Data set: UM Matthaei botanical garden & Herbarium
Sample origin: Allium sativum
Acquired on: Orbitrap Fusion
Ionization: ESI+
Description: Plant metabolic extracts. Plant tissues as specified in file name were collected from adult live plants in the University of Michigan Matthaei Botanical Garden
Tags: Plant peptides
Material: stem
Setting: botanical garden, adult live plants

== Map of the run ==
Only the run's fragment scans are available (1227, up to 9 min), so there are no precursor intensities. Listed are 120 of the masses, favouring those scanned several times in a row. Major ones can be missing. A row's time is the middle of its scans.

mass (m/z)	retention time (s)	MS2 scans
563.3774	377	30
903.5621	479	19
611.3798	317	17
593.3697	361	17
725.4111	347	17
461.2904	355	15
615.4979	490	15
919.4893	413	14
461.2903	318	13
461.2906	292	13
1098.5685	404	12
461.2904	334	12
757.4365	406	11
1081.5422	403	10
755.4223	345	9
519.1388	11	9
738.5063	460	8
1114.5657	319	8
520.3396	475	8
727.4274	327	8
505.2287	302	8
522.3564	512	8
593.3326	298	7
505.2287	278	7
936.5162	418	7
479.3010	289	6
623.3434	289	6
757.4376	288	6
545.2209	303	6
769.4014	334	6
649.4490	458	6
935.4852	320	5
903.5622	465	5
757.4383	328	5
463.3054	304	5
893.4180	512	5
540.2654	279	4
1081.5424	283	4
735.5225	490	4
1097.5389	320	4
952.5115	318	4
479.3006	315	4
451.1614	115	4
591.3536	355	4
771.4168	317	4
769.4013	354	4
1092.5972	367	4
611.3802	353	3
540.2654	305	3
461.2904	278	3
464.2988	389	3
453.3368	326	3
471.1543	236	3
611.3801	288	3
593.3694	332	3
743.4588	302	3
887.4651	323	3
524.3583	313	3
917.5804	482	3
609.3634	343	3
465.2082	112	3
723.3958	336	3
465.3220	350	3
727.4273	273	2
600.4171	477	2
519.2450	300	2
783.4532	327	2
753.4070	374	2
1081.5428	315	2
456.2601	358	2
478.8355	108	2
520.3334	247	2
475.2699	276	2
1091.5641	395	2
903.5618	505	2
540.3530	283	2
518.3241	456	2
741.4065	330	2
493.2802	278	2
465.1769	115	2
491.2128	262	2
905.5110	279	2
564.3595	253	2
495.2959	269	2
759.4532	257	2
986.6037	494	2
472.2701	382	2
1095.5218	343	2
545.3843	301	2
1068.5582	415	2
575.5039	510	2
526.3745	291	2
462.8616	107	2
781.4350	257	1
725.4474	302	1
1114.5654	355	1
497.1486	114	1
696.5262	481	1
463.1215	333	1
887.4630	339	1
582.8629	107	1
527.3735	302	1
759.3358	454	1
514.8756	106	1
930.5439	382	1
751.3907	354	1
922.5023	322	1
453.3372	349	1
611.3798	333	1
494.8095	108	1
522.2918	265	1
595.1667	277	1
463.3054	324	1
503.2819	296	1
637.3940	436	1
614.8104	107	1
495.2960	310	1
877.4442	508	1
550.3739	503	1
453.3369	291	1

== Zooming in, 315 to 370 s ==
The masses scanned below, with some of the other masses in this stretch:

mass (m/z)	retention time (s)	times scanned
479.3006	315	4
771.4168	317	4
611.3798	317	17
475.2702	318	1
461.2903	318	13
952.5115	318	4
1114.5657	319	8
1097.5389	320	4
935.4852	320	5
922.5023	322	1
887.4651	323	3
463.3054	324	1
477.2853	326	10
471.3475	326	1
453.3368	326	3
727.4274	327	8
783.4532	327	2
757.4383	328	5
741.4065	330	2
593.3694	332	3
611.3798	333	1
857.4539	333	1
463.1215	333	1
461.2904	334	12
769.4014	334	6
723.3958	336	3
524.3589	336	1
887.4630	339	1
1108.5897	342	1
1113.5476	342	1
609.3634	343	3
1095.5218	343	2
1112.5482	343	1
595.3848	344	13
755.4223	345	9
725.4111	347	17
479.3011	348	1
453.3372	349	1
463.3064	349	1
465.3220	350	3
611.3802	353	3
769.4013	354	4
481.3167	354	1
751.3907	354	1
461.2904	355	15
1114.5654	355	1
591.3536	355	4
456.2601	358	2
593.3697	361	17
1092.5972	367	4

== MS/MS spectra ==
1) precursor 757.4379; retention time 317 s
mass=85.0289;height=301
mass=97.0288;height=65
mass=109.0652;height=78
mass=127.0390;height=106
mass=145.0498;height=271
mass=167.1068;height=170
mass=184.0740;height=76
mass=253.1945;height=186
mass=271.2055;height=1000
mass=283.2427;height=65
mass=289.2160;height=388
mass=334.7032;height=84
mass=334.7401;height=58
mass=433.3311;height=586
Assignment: Likely formula C39H64O14 ([M+H]+, ion C39H65O14+). (p = 0.86). Likely class: Steroids and steroid derivatives.
Fragment ions:
  m/z 85.0289 C4H5O2+
  m/z 97.0288 C5H5O2+
  m/z 109.0652 C7H9O+
  m/z 127.0390 C6H7O3+
  m/z 145.0498 C6H9O4+
  m/z 167.1068 C10H15O2+
  m/z 253.1945 C19H25+
  m/z 271.2055 C19H27O+
  m/z 283.2427 C21H31+
  m/z 289.2160 C19H29O2+
  m/z 433.3311 C27H45O4+

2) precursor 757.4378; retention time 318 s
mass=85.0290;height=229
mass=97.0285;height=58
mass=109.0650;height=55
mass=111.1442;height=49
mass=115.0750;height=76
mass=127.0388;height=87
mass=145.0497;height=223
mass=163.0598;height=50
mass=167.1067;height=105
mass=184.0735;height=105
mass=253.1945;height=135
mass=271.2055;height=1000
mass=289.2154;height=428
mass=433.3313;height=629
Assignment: Likely formula C39H64O14 ([M+H]+, ion C39H65O14+). (p = 0.86).
Fragment ions:
  m/z 85.0290 C4H5O2+
  m/z 97.0285 C5H5O2+
  m/z 109.0650 C7H9O+
  m/z 115.0750 C6H11O2+
  m/z 127.0388 C6H7O3+
  m/z 145.0497 C6H9O4+
  m/z 163.0598 C6H11O5+
  m/z 167.1067 C10H15O2+
  m/z 253.1945 C19H25+
  m/z 271.2055 C19H27O+
  m/z 289.2154 C19H29O2+
  m/z 433.3313 C27H45O4+

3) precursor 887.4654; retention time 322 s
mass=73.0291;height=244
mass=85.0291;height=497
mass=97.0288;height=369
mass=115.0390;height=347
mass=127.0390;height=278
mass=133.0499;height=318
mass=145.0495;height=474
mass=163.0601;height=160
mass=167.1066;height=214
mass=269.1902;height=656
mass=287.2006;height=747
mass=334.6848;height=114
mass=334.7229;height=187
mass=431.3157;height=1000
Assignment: Likely formula C44H70O18 ([M+H]+, ion C44H71O18+). (p = 0.88). Likely class: Steroids and steroid derivatives.
Fragment ions:
  m/z 73.0291 C3H5O2+
  m/z 85.0291 C4H5O2+
  m/z 97.0288 C5H5O2+
  m/z 115.0390 C5H7O3+
  m/z 127.0390 C6H7O3+
  m/z 133.0499 C5H9O4+
  m/z 145.0495 C6H9O4+
  m/z 163.0601 C6H11O5+
  m/z 167.1066 C10H15O2+
  m/z 269.1902 C19H25O+
  m/z 287.2006 C19H27O2+
  m/z 431.3157 C27H43O4+

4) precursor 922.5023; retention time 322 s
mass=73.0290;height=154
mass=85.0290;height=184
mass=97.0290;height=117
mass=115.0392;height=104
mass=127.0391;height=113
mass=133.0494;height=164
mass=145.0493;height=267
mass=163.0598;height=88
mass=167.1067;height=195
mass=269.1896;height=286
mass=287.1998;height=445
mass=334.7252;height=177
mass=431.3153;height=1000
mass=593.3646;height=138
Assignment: Tentative composition C44H76NO19+. (p = 0.67). Likely class: Steroids and steroid derivatives.
Ranked candidates for C44H72O19 [M+NH4]+:
  CC(CCC1(O)OC2CC3C4CC=C5CC(OC6OC(COC7OCC(O)C(O)C7O)C(O)C(O)C6O)C(O)CC5(C)C4CCC3(C)C2C1C)COC1OC(CO)C(O)C(O)C1O, p=0.05
  CC1CCC2(OC1)OC1C(O)C3C4CCC5CC(OC6OC(CO)C(OC7OC(CO)C(O)C(O)C7OC7OCC(O)C(O)C7O)C(O)C6O)C(O)CC5(C)C4CCC3(C)C1C2C, p=0.04
  CC(CCC1(O)OC2CC3C4CC(=O)C5CC(OC6OC(COC7OCC(O)C(O)C7O)C(O)C(O)C6O)CCC5(C)C4CCC3(C)C2C1C)COC1OC(CO)C(O)C(O)C1O, p=0.03
  none of these, p=0.88
Fragment ions:
  m/z 73.0290 C3H5O2+
  m/z 85.0290 C4H5O2+
  m/z 97.0290 C5H5O2+
  m/z 115.0392 C5H7O3+
  m/z 127.0391 C6H7O3+
  m/z 133.0494 C5H9O4+
  m/z 145.0493 C6H9O4+
  m/z 163.0598 C6H11O5+
  m/z 167.1067 C10H15O2+
  m/z 269.1896 C19H25O+
  m/z 287.1998 C19H27O2+
  m/z 431.3153 C27H43O4+

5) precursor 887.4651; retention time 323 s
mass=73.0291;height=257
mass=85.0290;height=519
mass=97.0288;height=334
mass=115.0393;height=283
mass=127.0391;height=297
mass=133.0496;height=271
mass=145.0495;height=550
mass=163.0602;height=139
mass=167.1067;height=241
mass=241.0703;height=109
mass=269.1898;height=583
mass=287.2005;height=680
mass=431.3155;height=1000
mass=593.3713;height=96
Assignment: Likely formula C44H70O18 ([M+H]+, ion C44H71O18+). (p = 0.89).
Fragment ions:
  m/z 73.0291 C3H5O2+
  m/z 85.0290 C4H5O2+
  m/z 97.0288 C5H5O2+
  m/z 115.0393 C5H7O3+
  m/z 127.0391 C6H7O3+
  m/z 133.0496 C5H9O4+
  m/z 145.0495 C6H9O4+
  m/z 163.0602 C6H11O5+
  m/z 167.1067 C10H15O2+
  m/z 241.0703 C11H13O6+
  m/z 269.1898 C19H25O+
  m/z 287.2005 C19H27O2+
  m/z 431.3155 C27H43O4+
  m/z 593.3713 C33H53O9+

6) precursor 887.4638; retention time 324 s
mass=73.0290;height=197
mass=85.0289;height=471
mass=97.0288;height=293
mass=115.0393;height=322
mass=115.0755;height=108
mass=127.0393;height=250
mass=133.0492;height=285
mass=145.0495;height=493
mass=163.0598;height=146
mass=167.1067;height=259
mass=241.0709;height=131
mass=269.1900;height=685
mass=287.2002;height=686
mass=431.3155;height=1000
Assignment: Likely formula C44H70O18 ([M+H]+, ion C44H71O18+). (p = 0.89). Likely class: Steroids and steroid derivatives.
Fragment ions:
  m/z 73.0290 C3H5O2+
  m/z 85.0289 C4H5O2+
  m/z 97.0288 C5H5O2+
  m/z 115.0393 C5H7O3+
  m/z 115.0755 C6H11O2+
  m/z 127.0393 C6H7O3+
  m/z 133.0492 C5H9O4+
  m/z 145.0495 C6H9O4+
  m/z 163.0598 C6H11O5+
  m/z 167.1067 C10H15O2+
  m/z 241.0709 C11H13O6+
  m/z 269.1900 C19H25O+
  m/z 287.2002 C19H27O2+
  m/z 431.3155 C27H43O4+

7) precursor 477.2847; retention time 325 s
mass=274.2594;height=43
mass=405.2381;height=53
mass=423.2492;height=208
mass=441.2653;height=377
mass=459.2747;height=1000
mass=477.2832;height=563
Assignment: Composition C27H41O7+; not identified further. (p = 0.99). Likely class: Steroids and steroid derivatives.
Ranked candidates for C27H40O7 [M+H]+:
  Lucidenic acid O, C=C(CCC(=O)O)C1CC(O)C2(C)C3=C(C(=O)CC12C)C1(C)CCC(O)C(C)(CO)C1CC3O, p=0.08
  CC12CCC(O)C(C)(C)C1CC(O)C1=C2C(=O)CC2(C)C(C3(CO)OCCC3=O)CC(O)C12C, p=0.05
  none of these, p=0.87
Fragment ions:
  m/z 441.2653 C27H37O5+
  m/z 459.2747 C27H39O6+
  m/z 477.2832 C27H41O7+ precursor

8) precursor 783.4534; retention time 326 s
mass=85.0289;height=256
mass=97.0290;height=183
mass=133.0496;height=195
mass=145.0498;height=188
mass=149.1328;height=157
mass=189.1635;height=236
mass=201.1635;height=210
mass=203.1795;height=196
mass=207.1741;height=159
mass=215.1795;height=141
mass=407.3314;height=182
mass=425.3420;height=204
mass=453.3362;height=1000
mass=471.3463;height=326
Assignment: [M+H]+ of C41H66O14; probably 3-Ara-28-Glc-Bayogenin, CC1(C)CCC2(C(=O)OC3OC(CO)C(O)C(O)C3O)CCC3(C)C(=CCC4C5(C)CC(O)C(OC6OCC(O)C(O)C6O)C(C)(CO)C5CCC43C)C2C1 or a near isomer. (p = 0.79). Likely class: Prenol lipids.
Fragment ions:
  m/z 85.0289 C4H5O2+
  m/z 97.0290 C5H5O2+
  m/z 133.0496 C5H9O4+
  m/z 145.0498 C6H9O4+
  m/z 149.1328 C11H17+
  m/z 189.1635 C14H21+
  m/z 201.1635 C15H21+
  m/z 203.1795 C15H23+
  m/z 207.1741 C14H23O+
  m/z 215.1795 C16H23+
  m/z 407.3314 C29H43O+
  m/z 425.3420 C29H45O2+
  m/z 453.3362 C30H45O3+
  m/z 471.3463 C30H47O4+

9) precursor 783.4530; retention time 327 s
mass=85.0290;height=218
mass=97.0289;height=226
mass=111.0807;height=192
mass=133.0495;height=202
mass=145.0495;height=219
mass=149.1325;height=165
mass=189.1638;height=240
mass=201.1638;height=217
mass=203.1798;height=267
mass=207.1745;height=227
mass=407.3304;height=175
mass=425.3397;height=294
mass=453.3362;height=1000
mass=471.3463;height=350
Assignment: [M+H]+ of C41H66O14; probably 3-Ara-28-Glc-Bayogenin, CC1(C)CCC2(C(=O)OC3OC(CO)C(O)C(O)C3O)CCC3(C)C(=CCC4C5(C)CC(O)C(OC6OCC(O)C(O)C6O)C(C)(CO)C5CCC43C)C2C1 or a near isomer. (p = 0.77). Likely class: Prenol lipids.
Fragment ions:
  m/z 85.0290 C4H5O2+
  m/z 97.0289 C5H5O2+
  m/z 111.0807 C7H11O+
  m/z 133.0495 C5H9O4+
  m/z 145.0495 C6H9O4+
  m/z 149.1325 C11H17+
  m/z 189.1638 C14H21+
  m/z 201.1638 C15H21+
  m/z 203.1798 C15H23+
  m/z 207.1745 C14H23O+
  m/z 407.3304 C29H43O+
  m/z 425.3397 C29H45O2+
  m/z 453.3362 C30H45O3+
  m/z 471.3463 C30H47O4+

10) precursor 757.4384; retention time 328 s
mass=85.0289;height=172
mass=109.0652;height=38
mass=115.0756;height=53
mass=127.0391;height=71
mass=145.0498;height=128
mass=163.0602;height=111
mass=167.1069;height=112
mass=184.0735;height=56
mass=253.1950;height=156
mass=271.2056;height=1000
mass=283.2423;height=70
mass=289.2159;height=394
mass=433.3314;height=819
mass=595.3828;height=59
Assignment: Likely formula C39H64O14 ([M+H]+, ion C39H65O14+). (p = 0.87). Likely class: Steroids and steroid derivatives.
Fragment ions:
  m/z 85.0289 C4H5O2+
  m/z 115.0756 C6H11O2+
  m/z 127.0391 C6H7O3+
  m/z 145.0498 C6H9O4+
  m/z 163.0602 C6H11O5+
  m/z 167.1069 C10H15O2+
  m/z 253.1950 C19H25+
  m/z 271.2056 C19H27O+
  m/z 283.2423 C21H31+
  m/z 289.2159 C19H29O2+
  m/z 433.3314 C27H45O4+
  m/z 595.3828 C33H55O9+

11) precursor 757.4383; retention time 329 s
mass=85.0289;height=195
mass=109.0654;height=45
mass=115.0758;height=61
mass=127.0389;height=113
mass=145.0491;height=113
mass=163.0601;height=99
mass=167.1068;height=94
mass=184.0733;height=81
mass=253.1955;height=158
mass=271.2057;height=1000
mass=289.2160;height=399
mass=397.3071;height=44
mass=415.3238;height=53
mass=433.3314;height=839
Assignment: Likely formula C39H64O14 ([M+H]+, ion C39H65O14+). (p = 0.87). Likely class: Steroids and steroid derivatives.
Fragment ions:
  m/z 85.0289 C4H5O2+
  m/z 109.0654 C7H9O+
  m/z 115.0758 C6H11O2+
  m/z 127.0389 C6H7O3+
  m/z 145.0491 C6H9O4+
  m/z 163.0601 C6H11O5+
  m/z 167.1068 C10H15O2+
  m/z 253.1955 C19H25+
  m/z 271.2057 C19H27O+
  m/z 289.2160 C19H29O2+
  m/z 433.3314 C27H45O4+

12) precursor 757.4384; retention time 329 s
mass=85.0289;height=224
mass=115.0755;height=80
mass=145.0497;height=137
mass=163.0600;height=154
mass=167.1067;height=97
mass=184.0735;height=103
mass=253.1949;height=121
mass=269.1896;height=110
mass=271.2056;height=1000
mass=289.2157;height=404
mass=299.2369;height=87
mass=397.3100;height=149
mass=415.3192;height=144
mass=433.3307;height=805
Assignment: Likely formula C39H64O14 ([M+H]+, ion C39H65O14+). (p = 0.85). Likely class: Steroids and steroid derivatives.
Fragment ions:
  m/z 85.0289 C4H5O2+
  m/z 115.0755 C6H11O2+
  m/z 145.0497 C6H9O4+
  m/z 163.0600 C6H11O5+
  m/z 167.1067 C10H15O2+
  m/z 253.1949 C19H25+
  m/z 269.1896 C19H25O+
  m/z 271.2056 C19H27O+
  m/z 289.2157 C19H29O2+
  m/z 299.2369 C21H31O+
  m/z 397.3100 C27H41O2+
  m/z 415.3192 C27H43O3+
  m/z 433.3307 C27H45O4+

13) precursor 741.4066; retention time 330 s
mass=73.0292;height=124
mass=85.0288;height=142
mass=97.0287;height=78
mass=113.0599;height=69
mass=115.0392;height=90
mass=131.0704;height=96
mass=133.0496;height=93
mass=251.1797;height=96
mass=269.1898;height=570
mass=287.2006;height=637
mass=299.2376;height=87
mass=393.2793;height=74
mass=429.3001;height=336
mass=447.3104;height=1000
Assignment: Likely formula C38H60O14 ([M+H]+, ion C38H61O14+). (p = 0.96). Likely class: Steroids and steroid derivatives.
Fragment ions:
  m/z 73.0292 C3H5O2+
  m/z 85.0288 C4H5O2+
  m/z 97.0287 C5H5O2+
  m/z 113.0599 C6H9O2+
  m/z 115.0392 C5H7O3+
  m/z 131.0704 C6H11O3+
  m/z 133.0496 C5H9O4+
  m/z 251.1797 C19H23+
  m/z 269.1898 C19H25O+
  m/z 287.2006 C19H27O2+
  m/z 299.2376 C21H31O+
  m/z 393.2793 C27H37O2+
  m/z 429.3001 C27H41O4+
  m/z 447.3104 C27H43O5+

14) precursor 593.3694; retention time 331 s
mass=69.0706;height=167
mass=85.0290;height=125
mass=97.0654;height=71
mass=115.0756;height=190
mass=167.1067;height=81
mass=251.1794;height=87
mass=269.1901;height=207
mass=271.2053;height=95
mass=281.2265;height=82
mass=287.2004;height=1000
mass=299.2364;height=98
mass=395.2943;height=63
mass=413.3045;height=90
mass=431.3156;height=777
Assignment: Likely formula C33H52O9 ([M+H]+, ion C33H53O9+). (p = 0.73). Likely class: Steroids and steroid derivatives.
Fragment ions:
  m/z 69.0706 C5H9+
  m/z 85.0290 C4H5O2+
  m/z 97.0654 C6H9O+
  m/z 115.0756 C6H11O2+
  m/z 167.1067 C10H15O2+
  m/z 251.1794 C19H23+
  m/z 269.1901 C19H25O+
  m/z 271.2053 C19H27O+
  m/z 281.2265 C21H29+
  m/z 287.2004 C19H27O2+
  m/z 299.2364 C21H31O+
  m/z 395.2943 C27H39O2+
  m/z 413.3045 C27H41O3+
  m/z 431.3156 C27H43O4+

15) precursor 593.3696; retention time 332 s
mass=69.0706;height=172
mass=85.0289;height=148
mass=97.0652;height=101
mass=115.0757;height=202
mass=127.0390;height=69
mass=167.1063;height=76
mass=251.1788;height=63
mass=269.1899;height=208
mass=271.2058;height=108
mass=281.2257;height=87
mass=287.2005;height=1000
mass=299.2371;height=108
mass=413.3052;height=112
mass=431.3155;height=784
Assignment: Likely formula C33H52O9 ([M+H]+, ion C33H53O9+). (p = 0.73).
Fragment ions:
  m/z 69.0706 C5H9+
  m/z 85.0289 C4H5O2+
  m/z 97.0652 C6H9O+
  m/z 115.0757 C6H11O2+
  m/z 127.0390 C6H7O3+
  m/z 167.1063 C10H15O2+
  m/z 251.1788 C19H23+
  m/z 269.1899 C19H25O+
  m/z 271.2058 C19H27O+
  m/z 281.2257 C21H29+
  m/z 287.2005 C19H27O2+
  m/z 299.2371 C21H31O+
  m/z 413.3052 C27H41O3+
  m/z 431.3155 C27H43O4+

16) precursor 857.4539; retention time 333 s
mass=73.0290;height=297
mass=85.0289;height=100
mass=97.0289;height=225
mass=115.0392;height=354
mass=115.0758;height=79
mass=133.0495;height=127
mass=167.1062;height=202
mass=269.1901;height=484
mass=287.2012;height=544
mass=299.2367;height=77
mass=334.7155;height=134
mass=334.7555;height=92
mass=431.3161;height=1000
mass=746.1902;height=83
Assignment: Likely formula C43H68O17 ([M+H]+, ion C43H69O17+). (p = 0.77). Likely class: Steroids and steroid derivatives.
Ranked candidates for C43H68O17 [M+H]+:
  CC1CCC2(OC1)OC1CC3C4CC(=O)C5CC(OC6OC(COC7OCC(O)C(O)C7O)C(OC7OCC(O)C(O)C7O)C(O)C6O)CCC5(C)C4CCC3(C)C1C2C, p=0.13
  Filiasparoside a, CC1CCC2(OC1)OC1CC3C4CCC5CC(OC6OC(COC7OCC(O)C(O)C7O)C(OC7OCC(O)C(O)C7O)C(O)C6O)CCC5(C)C4CC(=O)C3(C)C1C2C, p=0.08
  none of these, p=0.79
Fragment ions:
  m/z 73.0290 C3H5O2+
  m/z 85.0289 C4H5O2+
  m/z 97.0289 C5H5O2+
  m/z 115.0392 C5H7O3+
  m/z 115.0758 C6H11O2+
  m/z 133.0495 C5H9O4+
  m/z 167.1062 C10H15O2+
  m/z 269.1901 C19H25O+
  m/z 287.2012 C19H27O2+
  m/z 299.2367 C21H31O+
  m/z 431.3161 C27H43O4+

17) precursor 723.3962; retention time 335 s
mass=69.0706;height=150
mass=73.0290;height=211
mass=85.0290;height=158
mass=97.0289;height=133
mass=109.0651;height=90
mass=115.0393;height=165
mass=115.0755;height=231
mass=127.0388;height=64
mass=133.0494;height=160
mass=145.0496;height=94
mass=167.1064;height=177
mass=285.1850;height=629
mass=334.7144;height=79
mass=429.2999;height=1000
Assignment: Likely formula C38H58O13 ([M+H]+, ion C38H59O13+). (p = 0.97).
Fragment ions:
  m/z 69.0706 C5H9+
  m/z 73.0290 C3H5O2+
  m/z 85.0290 C4H5O2+
  m/z 97.0289 C5H5O2+
  m/z 109.0651 C7H9O+
  m/z 115.0393 C5H7O3+
  m/z 115.0755 C6H11O2+
  m/z 127.0388 C6H7O3+
  m/z 133.0494 C5H9O4+
  m/z 145.0496 C6H9O4+
  m/z 167.1064 C10H15O2+
  m/z 285.1850 C19H25O2+
  m/z 429.2999 C27H41O4+

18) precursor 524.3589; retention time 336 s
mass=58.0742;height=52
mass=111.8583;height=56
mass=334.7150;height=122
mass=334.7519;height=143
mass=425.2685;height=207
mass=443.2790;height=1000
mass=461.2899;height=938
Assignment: Likely formula C29H46O7 ([M+NH4]+, ion C29H50NO7+). (p = 0.96). Likely class: Steroids and steroid derivatives.
Fragment ions:
  m/z 425.2685 C27H37O4+
  m/z 443.2790 C27H39O5+
  m/z 461.2899 C27H41O6+

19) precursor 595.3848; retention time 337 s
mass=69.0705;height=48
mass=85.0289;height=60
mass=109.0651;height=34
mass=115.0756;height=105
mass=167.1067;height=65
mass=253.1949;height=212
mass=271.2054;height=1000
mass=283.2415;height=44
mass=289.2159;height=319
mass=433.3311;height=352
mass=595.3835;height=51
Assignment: Likely formula C33H54O9 ([M+H]+, ion C33H55O9+). (p = 0.92). Likely class: Steroids and steroid derivatives.
Fragment ions:
  m/z 69.0705 C5H9+
  m/z 85.0289 C4H5O2+
  m/z 115.0756 C6H11O2+
  m/z 167.1067 C10H15O2+
  m/z 253.1949 C19H25+
  m/z 271.2054 C19H27O+
  m/z 283.2415 C21H31+
  m/z 289.2159 C19H29O2+
  m/z 433.3311 C27H45O4+
  m/z 595.3835 C33H55O9+ precursor

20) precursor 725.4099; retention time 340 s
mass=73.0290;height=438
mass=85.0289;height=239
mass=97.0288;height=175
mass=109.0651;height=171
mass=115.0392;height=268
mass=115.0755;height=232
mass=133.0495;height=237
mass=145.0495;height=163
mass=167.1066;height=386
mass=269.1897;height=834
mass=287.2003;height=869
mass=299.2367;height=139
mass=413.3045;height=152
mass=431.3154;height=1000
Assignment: Likely formula C38H60O13 ([M+H]+, ion C38H61O13+). (p = 0.90).
Fragment ions:
  m/z 73.0290 C3H5O2+
  m/z 85.0289 C4H5O2+
  m/z 97.0288 C5H5O2+
  m/z 109.0651 C7H9O+
  m/z 115.0392 C5H7O3+
  m/z 115.0755 C6H11O2+
  m/z 133.0495 C5H9O4+
  m/z 145.0495 C6H9O4+
  m/z 167.1066 C10H15O2+
  m/z 269.1897 C19H25O+
  m/z 287.2003 C19H27O2+
  m/z 299.2367 C21H31O+
  m/z 413.3045 C27H41O3+
  m/z 431.3154 C27H43O4+

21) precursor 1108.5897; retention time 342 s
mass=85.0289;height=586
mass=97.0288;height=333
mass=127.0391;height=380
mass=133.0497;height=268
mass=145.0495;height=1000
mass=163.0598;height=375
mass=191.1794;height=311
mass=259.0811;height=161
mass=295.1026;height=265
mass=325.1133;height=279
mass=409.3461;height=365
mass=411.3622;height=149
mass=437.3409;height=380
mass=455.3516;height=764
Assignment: Tentatively CC1(C)CCC2(C(=O)OC3OC(COC4OC(CO)C(O)C(O)C4O)C(O)C(O)C3O)CCC3(C)C(=CCC4C5(C)CCC(OC6OC(CO)C(O)C(OC7OCC(O)C(O)C7O)C6O)C(C)(CO)C5CCC43C)C2C1 or a related isomer (C53H86O23, [M+NH4]+). (p = 0.51). Likely class: Prenol lipids.
Fragment ions:
  m/z 85.0289 C4H5O2+
  m/z 97.0288 C5H5O2+
  m/z 127.0391 C6H7O3+
  m/z 133.0497 C5H9O4+
  m/z 145.0495 C6H9O4+
  m/z 163.0598 C6H11O5+
  m/z 191.1794 C14H23+
  m/z 259.0811 C11H15O7+
  m/z 295.1026 C11H19O9+
  m/z 325.1133 C12H21O10+
  m/z 409.3461 C29H45O+
  m/z 411.3622 C29H47O+
  m/z 437.3409 C30H45O2+
  m/z 455.3516 C30H47O3+

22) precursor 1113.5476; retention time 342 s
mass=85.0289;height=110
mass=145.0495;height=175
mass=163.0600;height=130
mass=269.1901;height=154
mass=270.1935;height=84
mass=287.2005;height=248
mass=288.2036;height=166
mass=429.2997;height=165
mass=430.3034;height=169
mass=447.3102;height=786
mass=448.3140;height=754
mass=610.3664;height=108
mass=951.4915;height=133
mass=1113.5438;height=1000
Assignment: Elutes with scan 21, and together they fit one molecule, C53H86O23, as [M+NH4]+ there and [M+Na]+ here. Tentatively CC1(C)CCC2(C(=O)OC3OC(COC4OC(CO)C(O)C(O)C4O)C(O)C(O)C3O)CCC3(C)C(=CCC4C5(C)CCC(OC6OC(CO)C(O)C(OC7OCC(O)C(O)C7O)C6O)C(C)(CO)C5CCC43C)C2C1 or a related isomer (C53H86O23, [M+Na]+). (p = 0.51). Likely class: Prenol lipids. This ion alone may not settle the call.
Fragment ions:
  m/z 85.0289 C4H5O2+
  m/z 145.0495 C6H9O4+
  m/z 163.0600 C6H11O5+
  m/z 269.1901 C19H25O+
  m/z 287.2005 C19H27O2+
  m/z 448.3140 C34H40+•
  m/z 951.4915 C47H76NaO18+
  m/z 1113.5438 C53H86NaO23+ precursor

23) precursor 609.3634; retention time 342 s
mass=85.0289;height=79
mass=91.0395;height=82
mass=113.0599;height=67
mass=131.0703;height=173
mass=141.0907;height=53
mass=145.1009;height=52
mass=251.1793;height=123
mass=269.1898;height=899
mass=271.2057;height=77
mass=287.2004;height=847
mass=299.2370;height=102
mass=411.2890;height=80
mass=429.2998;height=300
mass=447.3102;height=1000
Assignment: Likely formula C33H52O10 ([M+H]+, ion C33H53O10+). (p = 0.86). Likely class: Steroids and steroid derivatives.
Fragment ions:
  m/z 85.0289 C4H5O2+
  m/z 91.0395 C3H7O3+
  m/z 113.0599 C6H9O2+
  m/z 131.0703 C6H11O3+
  m/z 141.0907 C8H13O2+
  m/z 145.1009 C11H13+
  m/z 251.1793 C19H23+
  m/z 269.1898 C19H25O+
  m/z 271.2057 C19H27O+
  m/z 287.2004 C19H27O2+
  m/z 299.2370 C21H31O+
  m/z 411.2890 C27H39O3+
  m/z 429.2998 C27H41O4+
  m/z 447.3102 C27H43O5+

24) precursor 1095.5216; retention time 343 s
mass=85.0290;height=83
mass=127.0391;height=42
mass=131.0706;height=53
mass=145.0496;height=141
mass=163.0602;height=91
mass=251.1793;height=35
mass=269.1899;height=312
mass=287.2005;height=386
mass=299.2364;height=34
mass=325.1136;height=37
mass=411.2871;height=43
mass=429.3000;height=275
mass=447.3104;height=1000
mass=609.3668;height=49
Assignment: Composition C51H83O25+; not identified further. (p = 0.99). Likely class: Steroids and steroid derivatives.
Fragment ions:
  m/z 85.0290 C4H5O2+
  m/z 127.0391 C6H7O3+
  m/z 131.0706 C6H11O3+
  m/z 145.0496 C6H9O4+
  m/z 163.0602 C6H11O5+
  m/z 269.1899 C19H25O+
  m/z 287.2005 C19H27O2+
  m/z 429.3000 C27H41O4+
  m/z 447.3104 C27H43O5+
  m/z 609.3668 C33H53O10+

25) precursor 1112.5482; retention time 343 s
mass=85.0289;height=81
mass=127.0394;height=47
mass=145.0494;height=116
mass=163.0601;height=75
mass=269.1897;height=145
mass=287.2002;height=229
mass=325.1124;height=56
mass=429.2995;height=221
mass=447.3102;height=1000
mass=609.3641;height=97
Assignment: Likely formula C51H82O25 ([M+NH4]+, ion C51H86NO25+). (p = 0.99). Likely class: Steroids and steroid derivatives.
Fragment ions:
  m/z 85.0289 C4H5O2+
  m/z 127.0394 C6H7O3+
  m/z 145.0494 C6H9O4+
  m/z 163.0601 C6H11O5+
  m/z 269.1897 C19H25O+
  m/z 287.2002 C19H27O2+
  m/z 325.1124 C12H21O10+
  m/z 429.2995 C27H41O4+
  m/z 447.3102 C27H43O5+

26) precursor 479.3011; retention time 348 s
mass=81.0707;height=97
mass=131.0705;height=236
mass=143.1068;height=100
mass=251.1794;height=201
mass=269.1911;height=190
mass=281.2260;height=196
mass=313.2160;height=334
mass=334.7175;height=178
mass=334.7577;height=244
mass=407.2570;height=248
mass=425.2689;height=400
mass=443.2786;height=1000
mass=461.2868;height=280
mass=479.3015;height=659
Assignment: Tentative composition C27H43O7+. (p = 0.82).
Fragment ions:
  m/z 81.0707 C6H9+
  m/z 131.0705 C6H11O3+
  m/z 143.1068 C8H15O2+
  m/z 251.1794 C19H23+
  m/z 269.1911 C19H25O+
  m/z 281.2260 C21H29+
  m/z 313.2160 C21H29O2+
  m/z 407.2570 C27H35O3+
  m/z 425.2689 C27H37O4+
  m/z 443.2786 C27H39O5+
  m/z 479.3015 C27H43O7+ precursor

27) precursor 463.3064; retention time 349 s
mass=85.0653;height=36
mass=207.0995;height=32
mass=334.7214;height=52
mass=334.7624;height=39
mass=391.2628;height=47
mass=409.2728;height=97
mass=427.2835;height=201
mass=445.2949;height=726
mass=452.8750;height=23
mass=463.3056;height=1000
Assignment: Composition C27H43O6+; not identified further. (p = 0.96). Likely class: Steroids and steroid derivatives.
Fragment ions:
  m/z 85.0653 C5H9O+
  m/z 391.2628 C27H35O2+
  m/z 409.2728 C27H37O3+
  m/z 427.2835 C27H39O4+
  m/z 445.2949 C27H41O5+
  m/z 463.3056 C27H43O6+ precursor

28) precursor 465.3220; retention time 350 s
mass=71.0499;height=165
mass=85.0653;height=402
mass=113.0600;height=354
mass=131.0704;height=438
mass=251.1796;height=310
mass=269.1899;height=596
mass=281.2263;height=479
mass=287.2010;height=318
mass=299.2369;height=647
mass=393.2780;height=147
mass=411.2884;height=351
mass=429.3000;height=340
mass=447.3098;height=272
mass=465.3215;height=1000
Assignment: Likely formula C27H44O6 ([M+H]+, ion C27H45O6+). (p = 0.80).
Fragment ions:
  m/z 71.0499 C4H7O+
  m/z 85.0653 C5H9O+
  m/z 113.0600 C6H9O2+
  m/z 131.0704 C6H11O3+
  m/z 251.1796 C19H23+
  m/z 287.2010 C19H27O2+
  m/z 299.2369 C21H31O+
  m/z 393.2780 C27H37O2+
  m/z 411.2884 C27H39O3+
  m/z 429.3000 C27H41O4+
  m/z 447.3098 C27H43O5+
  m/z 465.3215 C27H45O6+ precursor

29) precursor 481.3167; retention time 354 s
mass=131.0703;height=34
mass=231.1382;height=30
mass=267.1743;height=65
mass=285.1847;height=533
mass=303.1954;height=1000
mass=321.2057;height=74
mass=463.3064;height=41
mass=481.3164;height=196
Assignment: Likely formula C27H44O7 ([M+H]+, ion C27H45O7+). (p = 0.88). Likely class: Steroids and steroid derivatives.
Fragment ions:
  m/z 303.1954 C19H27O3+
  m/z 321.2057 C19H29O4+
  m/z 463.3064 C27H43O6+
  m/z 481.3164 C27H45O7+ precursor

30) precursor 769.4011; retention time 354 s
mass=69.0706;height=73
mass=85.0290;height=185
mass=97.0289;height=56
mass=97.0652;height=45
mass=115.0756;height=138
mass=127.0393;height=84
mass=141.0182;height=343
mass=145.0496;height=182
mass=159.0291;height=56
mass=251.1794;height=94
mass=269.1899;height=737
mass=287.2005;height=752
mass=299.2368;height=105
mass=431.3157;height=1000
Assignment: Likely formula C39H60O15 ([M+H]+, ion C39H61O15+). (p = 0.86). Likely class: Steroids and steroid derivatives.
Fragment ions:
  m/z 69.0706 C5H9+
  m/z 85.0290 C4H5O2+
  m/z 97.0289 C5H5O2+
  m/z 97.0652 C6H9O+
  m/z 115.0756 C6H11O2+
  m/z 127.0393 C6H7O3+
  m/z 141.0182 C6H5O4+
  m/z 145.0496 C6H9O4+
  m/z 159.0291 C6H7O5+
  m/z 251.1794 C19H23+
  m/z 269.1899 C19H25O+
  m/z 287.2005 C19H27O2+
  m/z 299.2368 C21H31O+
  m/z 431.3157 C27H43O4+

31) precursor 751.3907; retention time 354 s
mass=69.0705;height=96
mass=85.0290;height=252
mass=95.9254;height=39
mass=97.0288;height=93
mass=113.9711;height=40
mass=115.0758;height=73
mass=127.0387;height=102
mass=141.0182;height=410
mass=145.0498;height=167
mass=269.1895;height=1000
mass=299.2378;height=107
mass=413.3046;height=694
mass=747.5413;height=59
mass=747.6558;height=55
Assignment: Elutes with scan 30, and the two masses fit one molecule, C39H60O15, as [M+H]+ there and [M+H-H2O]+ here. That would make the ion C39H59O14+.
Fragment ions:
  m/z 69.0705 C5H9+
  m/z 85.0290 C4H5O2+
  m/z 97.0288 C5H5O2+
  m/z 115.0758 C6H11O2+
  m/z 127.0387 C6H7O3+
  m/z 141.0182 C6H5O4+
  m/z 145.0498 C6H9O4+
  m/z 269.1895 C19H25O+
  m/z 299.2378 C21H31O+
  m/z 413.3046 C27H41O3+

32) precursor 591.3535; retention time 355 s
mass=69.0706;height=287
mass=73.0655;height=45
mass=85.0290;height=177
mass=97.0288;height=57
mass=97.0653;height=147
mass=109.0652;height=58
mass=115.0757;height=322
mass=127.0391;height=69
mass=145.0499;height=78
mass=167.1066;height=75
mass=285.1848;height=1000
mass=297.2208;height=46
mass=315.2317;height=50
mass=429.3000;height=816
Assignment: Likely formula C33H50O9 ([M+H]+, ion C33H51O9+). (p = 0.86). Likely class: Steroids and steroid derivatives.
Fragment ions:
  m/z 69.0706 C5H9+
  m/z 73.0655 C4H9O+
  m/z 85.0290 C4H5O2+
  m/z 97.0288 C5H5O2+
  m/z 97.0653 C6H9O+
  m/z 109.0652 C7H9O+
  m/z 115.0757 C6H11O2+
  m/z 127.0391 C6H7O3+
  m/z 145.0499 C6H9O4+
  m/z 167.1066 C10H15O2+
  m/z 285.1848 C19H25O2+
  m/z 297.2208 C21H29O+
  m/z 315.2317 C21H31O2+
  m/z 429.3000 C27H41O4+

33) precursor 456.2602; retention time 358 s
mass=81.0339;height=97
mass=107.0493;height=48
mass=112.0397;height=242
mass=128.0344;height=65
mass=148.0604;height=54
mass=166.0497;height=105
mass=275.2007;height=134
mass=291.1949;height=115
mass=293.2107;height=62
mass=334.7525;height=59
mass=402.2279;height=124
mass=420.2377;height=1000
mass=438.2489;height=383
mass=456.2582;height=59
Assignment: Tentative composition C23H38NO8+. (p = 0.60).
Fragment ions:
  m/z 81.0339 C5H5O+
  m/z 107.0493 C7H7O+
  m/z 112.0397 C5H6NO2+
  m/z 128.0344 C5H6NO3+
  m/z 148.0604 C5H10NO4+
  m/z 166.0497 C8H8NO3+
  m/z 275.2007 C18H27O2+
  m/z 291.1949 C18H27O3+
  m/z 293.2107 C18H29O3+
  m/z 402.2279 C23H32NO5+
  m/z 420.2377 C23H34NO6+
  m/z 438.2489 C23H36NO7+
  m/z 456.2582 C23H38NO8+ precursor

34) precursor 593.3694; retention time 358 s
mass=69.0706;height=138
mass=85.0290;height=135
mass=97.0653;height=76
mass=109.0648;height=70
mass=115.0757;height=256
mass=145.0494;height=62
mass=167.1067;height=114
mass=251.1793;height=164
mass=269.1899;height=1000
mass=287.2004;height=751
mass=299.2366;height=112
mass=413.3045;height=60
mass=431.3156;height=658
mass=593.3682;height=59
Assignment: Likely formula C33H52O9 ([M+H]+, ion C33H53O9+). (p = 0.74). Likely class: Steroids and steroid derivatives.
Fragment ions:
  m/z 69.0706 C5H9+
  m/z 85.0290 C4H5O2+
  m/z 97.0653 C6H9O+
  m/z 109.0648 C7H9O+
  m/z 115.0757 C6H11O2+
  m/z 145.0494 C6H9O4+
  m/z 167.1067 C10H15O2+
  m/z 251.1793 C19H23+
  m/z 269.1899 C19H25O+
  m/z 287.2004 C19H27O2+
  m/z 299.2366 C21H31O+
  m/z 413.3045 C27H41O3+
  m/z 431.3156 C27H43O4+
  m/z 593.3682 C33H53O9+ precursor

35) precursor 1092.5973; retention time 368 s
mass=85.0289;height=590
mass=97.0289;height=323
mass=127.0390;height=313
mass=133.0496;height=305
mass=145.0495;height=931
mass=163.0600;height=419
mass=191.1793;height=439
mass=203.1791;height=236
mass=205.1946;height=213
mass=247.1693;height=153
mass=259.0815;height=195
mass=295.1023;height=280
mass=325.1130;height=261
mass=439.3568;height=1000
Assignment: Tentatively CC1(C)CCC2(C(=O)OC3OC(CO)C(O)C(O)C3O)CCC3(C)C(=CCC4C5(C)CCC(OC6OC(CO)C(O)C(OC7OC(CO)C(O)C(O)C7OC7OCC(O)C(O)C7O)C6O)C(C)(C)C5CCC43C)C2C1 or a related isomer (C53H86O22, [M+NH4]+). (p = 0.53). Likely class: Prenol lipids.
Fragment ions:
  m/z 85.0289 C4H5O2+
  m/z 97.0289 C5H5O2+
  m/z 127.0390 C6H7O3+
  m/z 133.0496 C5H9O4+
  m/z 145.0495 C6H9O4+
  m/z 163.0600 C6H11O5+
  m/z 191.1793 C14H23+
  m/z 203.1791 C15H23+
  m/z 205.1946 C15H25+
  m/z 247.1693 C16H23O2+
  m/z 259.0815 C11H15O7+
  m/z 295.1023 C11H19O9+
  m/z 325.1130 C12H21O10+
  m/z 439.3568 C30H47O2+

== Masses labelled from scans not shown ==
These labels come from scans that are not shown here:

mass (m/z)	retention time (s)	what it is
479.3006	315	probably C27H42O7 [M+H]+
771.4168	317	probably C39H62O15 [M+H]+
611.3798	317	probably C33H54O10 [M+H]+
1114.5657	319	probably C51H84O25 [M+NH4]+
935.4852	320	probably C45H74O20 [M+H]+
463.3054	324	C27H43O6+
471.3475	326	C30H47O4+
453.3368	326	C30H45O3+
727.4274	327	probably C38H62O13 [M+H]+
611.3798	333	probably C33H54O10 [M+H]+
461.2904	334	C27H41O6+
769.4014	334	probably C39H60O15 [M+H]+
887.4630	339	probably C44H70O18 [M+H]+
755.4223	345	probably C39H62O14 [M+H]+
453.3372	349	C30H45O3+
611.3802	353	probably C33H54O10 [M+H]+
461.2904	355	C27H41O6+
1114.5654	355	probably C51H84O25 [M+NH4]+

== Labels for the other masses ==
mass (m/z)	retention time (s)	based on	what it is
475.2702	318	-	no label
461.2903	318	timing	probably [M+H-H2O]+ of the molecule that gives 479.3006 (C27H42O7)
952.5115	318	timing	probably [M+NH4]+ of the molecule that gives 935.4852 (C45H74O20)
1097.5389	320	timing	probably [M+H]+ of the molecule that gives 1114.5657 (C51H84O25)
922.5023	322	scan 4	tentatively C44H76NO19+
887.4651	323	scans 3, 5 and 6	probably C44H70O18 [M+H]+
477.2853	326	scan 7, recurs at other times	C27H41O7+ (perhaps background, or a peak's tail)
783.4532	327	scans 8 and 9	likely 3-Ara-28-Glc-Bayogenin or an isomer, C41H66O14 [M+H]+
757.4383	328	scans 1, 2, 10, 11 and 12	probably C39H64O14 [M+H]+
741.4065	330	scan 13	probably C38H60O14 [M+H]+
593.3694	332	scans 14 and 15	probably C33H52O9 [M+H]+
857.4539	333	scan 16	probably C43H68O17 [M+H]+
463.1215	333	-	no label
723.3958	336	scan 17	probably C38H58O13 [M+H]+
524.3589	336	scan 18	probably C29H46O7 [M+NH4]+
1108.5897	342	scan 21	tentatively CC1(C)CCC2(C(=O)OC3OC(COC4OC(CO)C(O)C(O)C4O)C(O)C(O)C3O)CCC3(C)C(=CCC4C5(C)CCC(OC6OC(CO)C(O)C(OC7OCC(O)C(O)C7O)C6O)C(C)(CO)C5CCC43C)C2C1 or an isomer, C53H86O23 [M+NH4]+
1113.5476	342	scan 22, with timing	probably [M+Na]+ of the molecule that gives 1108.5897 (C53H86O23)
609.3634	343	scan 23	probably C33H52O10 [M+H]+
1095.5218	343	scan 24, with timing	probably [M+H]+ of the molecule that gives 1112.5482 (C51H82O25)
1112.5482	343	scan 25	probably C51H82O25 [M+NH4]+
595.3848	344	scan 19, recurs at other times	probably C33H54O9 [M+H]+ (perhaps background, or a peak's tail)
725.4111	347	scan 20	probably C38H60O13 [M+H]+
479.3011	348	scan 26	tentatively C27H43O7+
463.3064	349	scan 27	C27H43O6+
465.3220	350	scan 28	probably C27H44O6 [M+H]+
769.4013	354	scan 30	probably C39H60O15 [M+H]+
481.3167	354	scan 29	probably C27H44O7 [M+H]+
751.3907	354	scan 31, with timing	probably [M+H-H2O]+ of the molecule that gives 769.4013 (C39H60O15)
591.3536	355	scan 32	probably C33H50O9 [M+H]+
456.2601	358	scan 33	tentatively C23H38NO8+
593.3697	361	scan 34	probably C33H52O9 [M+H]+
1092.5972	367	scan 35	tentatively CC1(C)CCC2(C(=O)OC3OC(CO)C(O)C(O)C3O)CCC3(C)C(=CCC4C5(C)CCC(OC6OC(CO)C(O)C(OC7OC(CO)C(O)C(O)C7OC7OCC(O)C(O)C7O)C6O)C(C)(C)C5CCC43C)C2C1 or an isomer, C53H86O22 [M+NH4]+

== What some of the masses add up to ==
- At 315 s, 2 masses probably come from one molecule, C27H42O7: 479.3006 [M+H]+ and 461.2903 [M+H-H2O]+.
- At 319 s, 2 masses probably come from one molecule, C51H84O25: 1114.5657 [M+NH4]+ and 1097.5389 [M+H]+.
- At 320 s, 2 masses probably come from one molecule, C45H74O20: 935.4852 [M+H]+ and 952.5115 [M+NH4]+.
- At 342 s, 2 masses probably come from one molecule, tentatively CC1(C)CCC2(C(=O)OC3OC(COC4OC(CO)C(O)C(O)C4O)C(O)C(O)C3O)CCC3(C)C(=CCC4C5(C)CCC(OC6OC(CO)C(O)C(OC7OCC(O)C(O)C7O)C6O)C(C)(CO)C5CCC43C)C2C1 or an isomer (C53H86O23): 1108.5897 [M+NH4]+ and 1113.5476 [M+Na]+.
- At 343 s, 2 masses probably come from one molecule, C51H82O25: 1112.5482 [M+NH4]+ and 1095.5218 [M+H]+.
- At 354 s, 2 masses probably come from one molecule, C39H60O15: 769.4013 [M+H]+ and 751.3907 [M+H-H2O]+.